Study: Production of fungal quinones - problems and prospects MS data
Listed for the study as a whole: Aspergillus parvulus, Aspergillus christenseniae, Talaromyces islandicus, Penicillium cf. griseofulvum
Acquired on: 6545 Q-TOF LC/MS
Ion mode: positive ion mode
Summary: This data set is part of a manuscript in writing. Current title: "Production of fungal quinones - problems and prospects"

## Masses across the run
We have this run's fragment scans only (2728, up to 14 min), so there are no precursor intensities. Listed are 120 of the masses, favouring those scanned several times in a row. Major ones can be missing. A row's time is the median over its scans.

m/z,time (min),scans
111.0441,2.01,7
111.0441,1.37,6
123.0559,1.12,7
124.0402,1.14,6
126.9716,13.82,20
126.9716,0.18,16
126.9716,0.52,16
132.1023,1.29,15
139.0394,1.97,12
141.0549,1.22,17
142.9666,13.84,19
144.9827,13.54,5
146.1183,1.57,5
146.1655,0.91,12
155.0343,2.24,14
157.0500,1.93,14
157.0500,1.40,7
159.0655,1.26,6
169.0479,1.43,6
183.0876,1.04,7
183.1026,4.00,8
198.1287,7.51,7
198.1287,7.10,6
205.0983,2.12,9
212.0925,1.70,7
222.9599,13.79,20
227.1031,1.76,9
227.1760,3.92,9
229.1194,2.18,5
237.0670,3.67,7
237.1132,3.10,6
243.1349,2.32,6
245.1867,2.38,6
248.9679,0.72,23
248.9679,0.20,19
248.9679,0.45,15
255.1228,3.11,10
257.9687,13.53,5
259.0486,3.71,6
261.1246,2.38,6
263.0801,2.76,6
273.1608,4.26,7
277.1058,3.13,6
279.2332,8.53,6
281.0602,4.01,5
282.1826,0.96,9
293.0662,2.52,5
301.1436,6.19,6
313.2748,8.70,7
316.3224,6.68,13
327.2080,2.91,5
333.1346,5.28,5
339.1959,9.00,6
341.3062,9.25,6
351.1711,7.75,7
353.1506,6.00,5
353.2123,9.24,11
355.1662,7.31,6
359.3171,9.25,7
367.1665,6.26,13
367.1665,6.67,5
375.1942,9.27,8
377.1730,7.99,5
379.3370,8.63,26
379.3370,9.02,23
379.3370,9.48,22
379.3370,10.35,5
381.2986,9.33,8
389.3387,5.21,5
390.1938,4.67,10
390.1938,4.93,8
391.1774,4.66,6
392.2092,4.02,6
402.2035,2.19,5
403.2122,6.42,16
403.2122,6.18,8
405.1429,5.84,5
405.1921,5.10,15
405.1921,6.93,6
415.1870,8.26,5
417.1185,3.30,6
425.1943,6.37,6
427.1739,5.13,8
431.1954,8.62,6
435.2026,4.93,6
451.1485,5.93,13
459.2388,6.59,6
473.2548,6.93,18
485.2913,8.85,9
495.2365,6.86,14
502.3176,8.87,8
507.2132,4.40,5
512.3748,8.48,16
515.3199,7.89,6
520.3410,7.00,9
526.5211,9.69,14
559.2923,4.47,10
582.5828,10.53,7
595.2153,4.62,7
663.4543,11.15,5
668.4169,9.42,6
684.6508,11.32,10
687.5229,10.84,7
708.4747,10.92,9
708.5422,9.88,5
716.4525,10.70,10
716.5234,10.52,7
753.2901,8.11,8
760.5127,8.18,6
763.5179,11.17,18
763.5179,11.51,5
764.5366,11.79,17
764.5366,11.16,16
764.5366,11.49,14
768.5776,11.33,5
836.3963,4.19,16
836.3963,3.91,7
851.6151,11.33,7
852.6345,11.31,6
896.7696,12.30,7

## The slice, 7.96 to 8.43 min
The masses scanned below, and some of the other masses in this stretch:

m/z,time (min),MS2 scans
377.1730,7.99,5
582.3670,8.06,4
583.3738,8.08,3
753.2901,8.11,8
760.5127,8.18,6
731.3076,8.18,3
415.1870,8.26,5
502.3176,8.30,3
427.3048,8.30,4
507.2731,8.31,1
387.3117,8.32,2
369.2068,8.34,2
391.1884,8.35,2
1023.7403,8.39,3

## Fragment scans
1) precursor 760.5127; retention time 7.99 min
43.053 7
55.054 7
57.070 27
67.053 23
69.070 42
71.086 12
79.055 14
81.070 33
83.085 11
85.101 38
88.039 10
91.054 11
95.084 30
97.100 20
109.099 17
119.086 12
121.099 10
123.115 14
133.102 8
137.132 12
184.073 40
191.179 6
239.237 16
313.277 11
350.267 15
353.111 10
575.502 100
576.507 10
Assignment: Fragments are those of a phosphatidylserine. Mass fits PS 34:2, C40H74NO10P, as [M+H]+. Sum composition; the individual chains are not resolved.
Annotated peaks:
43.053 C3H7+
55.054 C4H7+
57.070 C4H9+
67.053 C5H7+
69.070 C5H9+
71.086 C5H11+
79.055 C6H7+
81.070 C6H9+
83.085 C6H11+
85.101 C6H13+
88.039 C3H6NO2+
91.054 C7H7+
95.084 C7H11+
97.100 C7H13+
119.086 C9H11+
123.115 C9H15+
137.132 C10H17+
191.179 C14H23+
239.237 C16H31O+
313.277 C22H35N+•
350.267 C21H36NO3+
575.502 C37H67O4+

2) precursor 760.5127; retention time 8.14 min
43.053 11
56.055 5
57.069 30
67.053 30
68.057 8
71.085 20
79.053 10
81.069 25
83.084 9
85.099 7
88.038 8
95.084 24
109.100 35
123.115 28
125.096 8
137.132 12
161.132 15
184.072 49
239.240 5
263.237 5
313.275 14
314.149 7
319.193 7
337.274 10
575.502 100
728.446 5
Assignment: phosphatidylserine; PS 34:2; C40H74NO10P; [M+H]+.
Annotated peaks:
43.053 C3H7+
57.069 C4H9+
67.053 C5H7+
71.085 C5H11+
79.053 C6H7+
81.069 C6H9+
83.084 C6H11+
88.038 C3H6NO2+
95.084 C7H11+
109.100 C8H13+
123.115 C9H15+
125.096 C8H13O+
137.132 C10H17+
161.132 C12H17+
263.237 C18H31O+
314.149 C15H25NO4P+
337.274 C21H37O3+
575.502 C37H67O4+

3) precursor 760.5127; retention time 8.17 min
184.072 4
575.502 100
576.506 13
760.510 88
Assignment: [M+H]+ of PS 34:2, C40H74NO10P (rule-based lipid annotation). Only the total of carbons and double bonds is known.
Annotated peaks:
575.502 C37H67O4+
760.510 C40H75NO10P+ precursor

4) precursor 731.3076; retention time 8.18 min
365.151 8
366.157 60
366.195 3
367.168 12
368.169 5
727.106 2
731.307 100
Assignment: Possibly a dimer of the ion at 366.157.

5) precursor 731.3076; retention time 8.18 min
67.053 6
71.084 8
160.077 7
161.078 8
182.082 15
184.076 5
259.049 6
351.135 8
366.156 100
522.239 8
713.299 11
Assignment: C36H45F2N4O10+ fits the precursor's mass; [M+H]+ of C36H44F2N4O10. Structure not assigned.
Annotated peaks:
67.053 C5H7+
160.077 C7H11FNO2+
161.078 C8H11F2O+
182.082 C6H13FNO4+
713.299 C36H43F2N4O9+ (H2O lost)

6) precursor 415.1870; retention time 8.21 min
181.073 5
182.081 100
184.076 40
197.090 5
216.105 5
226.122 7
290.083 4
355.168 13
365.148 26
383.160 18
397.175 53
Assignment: Candidate ion formulas, none certain: C17H32N2NaO6S+, score 0.14. Losses from the precursor: H2O to 397.175, CH4O to 383.160.

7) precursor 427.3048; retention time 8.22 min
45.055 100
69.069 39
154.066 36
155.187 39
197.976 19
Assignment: Fragments with one fitting formula: 154.066 C11H8N+, 69.069 C5H9+.

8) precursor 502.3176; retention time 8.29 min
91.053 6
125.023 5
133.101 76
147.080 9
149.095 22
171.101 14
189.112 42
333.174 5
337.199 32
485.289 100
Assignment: [M+NH4]+ of C29H40O6; best candidate, uncertain: CCCc1ccc(C2OC(C(O)CO)C3OC(c4ccc(CCC)cc4)OC(CCC)C3O2)cc1.
Annotated peaks:
91.053 C7H7+
125.023 C6H5O3+
133.101 C10H13+
147.080 C10H11O+
149.095 C10H13O+
171.101 C9H15O3+
189.112 C9H17O4+
337.199 C19H29O5+
485.289 C29H41O6+ (NH3 lost)
Ranked candidates for C29H40O6 [M+NH4]+:
CCCc1ccc(C2OC(C(O)CO)C3OC(c4ccc(CCC)cc4)OC(CCC)C3O2)cc1, p=60%
other, p=40%

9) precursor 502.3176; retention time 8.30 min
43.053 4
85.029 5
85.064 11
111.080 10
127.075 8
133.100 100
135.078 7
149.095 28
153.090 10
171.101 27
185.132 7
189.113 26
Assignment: The ion is C29H44NO6+. Class: Benzene and substituted derivatives.
Annotated peaks:
43.053 C3H7+
85.029 C4H5O2+
85.064 C5H9O+
111.080 C7H11O+
127.075 C7H11O2+
133.100 C10H13+
149.095 C10H13O+
153.090 C9H13O2+
171.101 C9H15O3+
185.132 C14H17+
189.113 C12H15NO+•

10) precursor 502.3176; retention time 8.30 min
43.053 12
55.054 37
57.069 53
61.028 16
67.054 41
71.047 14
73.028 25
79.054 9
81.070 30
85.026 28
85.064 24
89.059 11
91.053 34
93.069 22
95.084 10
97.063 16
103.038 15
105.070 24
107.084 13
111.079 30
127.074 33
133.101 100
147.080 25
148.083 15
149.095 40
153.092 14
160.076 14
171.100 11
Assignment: [M+NH4]+ of C29H40O6; best candidate, uncertain: CCCc1ccc(C2OC(C(O)CO)C3OC(c4ccc(CCC)cc4)OC(CCC)C3O2)cc1.
Annotated peaks:
43.053 C3H7+
55.054 C4H7+
57.069 C4H9+
61.028 C2H5O2+
67.054 C5H7+
73.028 C3H5O2+
79.054 C6H7+
81.070 C6H9+
85.064 C5H9O+
91.053 C7H7+
93.069 C7H9+
97.063 C6H9O+
103.038 C4H7O3+
105.070 C8H9+
107.084 C8H11+
111.079 C7H11O+
127.074 C7H11O2+
133.101 C10H13+
147.080 C10H11O+
149.095 C10H13O+
160.076 C10H10NO+
171.100 C9H15O3+
Ranked candidates for C29H40O6 [M+NH4]+:
CCCc1ccc(C2OC(C(O)CO)C3OC(c4ccc(CCC)cc4)OC(CCC)C3O2)cc1, p=67%
other, p=33%

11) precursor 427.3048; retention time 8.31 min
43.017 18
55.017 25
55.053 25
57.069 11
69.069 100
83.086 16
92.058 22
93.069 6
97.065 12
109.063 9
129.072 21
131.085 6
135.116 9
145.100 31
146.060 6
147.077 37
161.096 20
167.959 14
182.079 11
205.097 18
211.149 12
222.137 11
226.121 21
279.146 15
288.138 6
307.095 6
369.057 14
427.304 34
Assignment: Fragments with one fitting formula: 135.116 C10H15+, 131.085 C10H11+, 93.069 C7H9+, 83.086 C6H11+, 69.069 C5H9+, 57.069 C4H9+, 55.053 C4H7+, 55.017 C3H3O+, 43.017 C2H3O+.

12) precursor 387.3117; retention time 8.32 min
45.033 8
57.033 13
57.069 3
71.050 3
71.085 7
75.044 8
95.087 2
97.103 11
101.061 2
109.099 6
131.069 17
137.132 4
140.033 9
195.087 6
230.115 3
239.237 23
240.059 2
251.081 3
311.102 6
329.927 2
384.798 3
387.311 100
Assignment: C22H43O5+; most likely C22H42O5 as [M+H]+. No structure assigned. This scan alone may not settle the call.
Annotated peaks:
45.033 C2H5O+
57.033 C3H5O+
57.069 C4H9+
71.050 C4H7O+
71.085 C5H11+
75.044 C3H7O2+
131.069 C6H11O3+
137.132 C10H17+
239.237 C16H31O+
387.311 C22H43O5+ precursor

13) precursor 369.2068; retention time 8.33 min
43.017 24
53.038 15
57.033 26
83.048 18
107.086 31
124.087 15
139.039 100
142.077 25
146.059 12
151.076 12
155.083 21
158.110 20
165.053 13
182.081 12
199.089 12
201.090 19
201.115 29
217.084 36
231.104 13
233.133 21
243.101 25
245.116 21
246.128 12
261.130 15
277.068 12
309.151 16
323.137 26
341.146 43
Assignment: Ion formula probably C23H29O4+.
Annotated peaks:
43.017 C2H3O+
53.038 C4H5+
57.033 C3H5O+
83.048 C5H7O+
107.086 C8H11+
139.039 C7H7O3+
142.077 C11H10+•
165.053 C9H9O3+
201.090 C13H13O2+
217.084 C13H13O3+
233.133 C18H17+
243.101 C15H15O3+
245.116 C15H17O3+

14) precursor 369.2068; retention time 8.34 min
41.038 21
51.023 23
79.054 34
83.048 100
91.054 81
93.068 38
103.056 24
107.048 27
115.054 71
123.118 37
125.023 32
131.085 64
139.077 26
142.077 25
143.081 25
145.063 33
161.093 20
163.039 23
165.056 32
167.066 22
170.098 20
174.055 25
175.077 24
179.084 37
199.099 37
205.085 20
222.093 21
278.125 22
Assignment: C23H29O4+; most likely C23H28O4 as [M+H]+. No structure assigned.
Annotated peaks:
41.038 C3H5+
51.023 C4H3+
79.054 C6H7+
83.048 C5H7O+
91.054 C7H7+
93.068 C7H9+
107.048 C7H7O+
115.054 C9H7+
123.118 C9H15+
125.023 C6H5O3+
131.085 C10H11+
142.077 C11H10+•
163.039 C9H7O3+
179.084 C14H11+
205.085 C12H13O3+

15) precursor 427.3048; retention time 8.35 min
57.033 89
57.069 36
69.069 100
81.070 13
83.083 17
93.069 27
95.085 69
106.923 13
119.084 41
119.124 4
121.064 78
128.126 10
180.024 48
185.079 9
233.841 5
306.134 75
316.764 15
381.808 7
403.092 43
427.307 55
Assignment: Candidate ion formulas, none certain: C24H43O6+, score 0.13. Fragments with one fitting formula: 95.085 C7H11+, 93.069 C7H9+, 81.070 C6H9+, 69.069 C5H9+, 57.069 C4H9+, 57.033 C3H5O+.

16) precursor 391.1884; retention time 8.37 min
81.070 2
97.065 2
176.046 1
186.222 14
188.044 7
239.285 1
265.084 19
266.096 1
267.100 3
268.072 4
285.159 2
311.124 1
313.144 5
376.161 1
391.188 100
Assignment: Elutes with scan 14, and the two masses fit one molecule, C23H28O4, as [M+H]+ there and [M+Na]+ here. So this ion is probably C23H28NaO4+.
Annotated peaks:
81.070 C6H9+
97.065 C6H9O+
188.044 C9H9NaO3+•
313.144 C19H21O4+ (C4H7Na lost)
391.188 C23H28NaO4+ precursor

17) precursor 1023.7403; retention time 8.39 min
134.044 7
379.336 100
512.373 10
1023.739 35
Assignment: Ion formula probably C64H99N2O8+. Another ion of the same compound would help confirm this.
Annotated peaks:
134.044 C4H8NO4+
379.336 C28H43+
512.373 C32H50NO4+
1023.739 C64H99N2O8+ precursor

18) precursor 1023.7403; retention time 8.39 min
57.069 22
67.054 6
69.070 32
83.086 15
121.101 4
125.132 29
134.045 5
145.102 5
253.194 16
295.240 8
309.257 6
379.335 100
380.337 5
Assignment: Ion formula probably C64H99N2O8+. Another ion of the same compound would help confirm this.
Annotated peaks:
57.069 C4H9+
67.054 C5H7+
69.070 C5H9+
83.086 C6H11+
121.101 C9H13+
125.132 C9H17+
134.045 C4H8NO4+
145.102 C11H13+
253.194 C19H25+
295.240 C22H31+
309.257 C23H33+
379.335 C28H43+

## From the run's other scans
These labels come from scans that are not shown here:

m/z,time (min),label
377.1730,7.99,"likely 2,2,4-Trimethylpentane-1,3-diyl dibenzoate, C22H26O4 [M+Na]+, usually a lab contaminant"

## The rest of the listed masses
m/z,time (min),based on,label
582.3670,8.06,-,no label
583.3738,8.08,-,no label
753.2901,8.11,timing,probably [M+Na]+ of the molecule that gives 731.3076 (C36H44F2N4O10)
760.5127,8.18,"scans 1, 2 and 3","PS 34:2, C40H74NO10P [M+H]+"
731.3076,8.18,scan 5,probably C36H44F2N4O10 [M+H]+
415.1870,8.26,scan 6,no label
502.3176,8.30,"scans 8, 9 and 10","tentatively CCCc1ccc(C2OC(C(O)CO)C3OC(c4ccc(CCC)cc4)OC(CCC)C3O2)cc1, C29H40O6 [M+NH4]+"
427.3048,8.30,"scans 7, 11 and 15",no label
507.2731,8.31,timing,probably [M+Na]+ of the molecule that gives 502.3176 (C29H40O6)
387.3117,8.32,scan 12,probably C22H42O5 [M+H]+
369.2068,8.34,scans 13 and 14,probably C23H28O4 [M+H]+
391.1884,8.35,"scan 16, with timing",probably [M+Na]+ of the molecule that gives 369.2068 (C23H28O4)
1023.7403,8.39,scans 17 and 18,tentatively C64H99N2O8+

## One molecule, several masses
- At 8.18 min, 2 masses probably come from one molecule, C36H44F2N4O10: 731.3076 [M+H]+ and 753.2901 [M+Na]+.
- At 8.30 min, 2 masses probably come from one molecule, tentatively CCCc1ccc(C2OC(C(O)CO)C3OC(c4ccc(CCC)cc4)OC(CCC)C3O2)cc1 (C29H40O6): 502.3176 [M+NH4]+ and 507.2731 [M+Na]+.
- At 8.34 min, 2 masses probably come from one molecule, C23H28O4: 369.2068 [M+H]+ and 391.1884 [M+Na]+.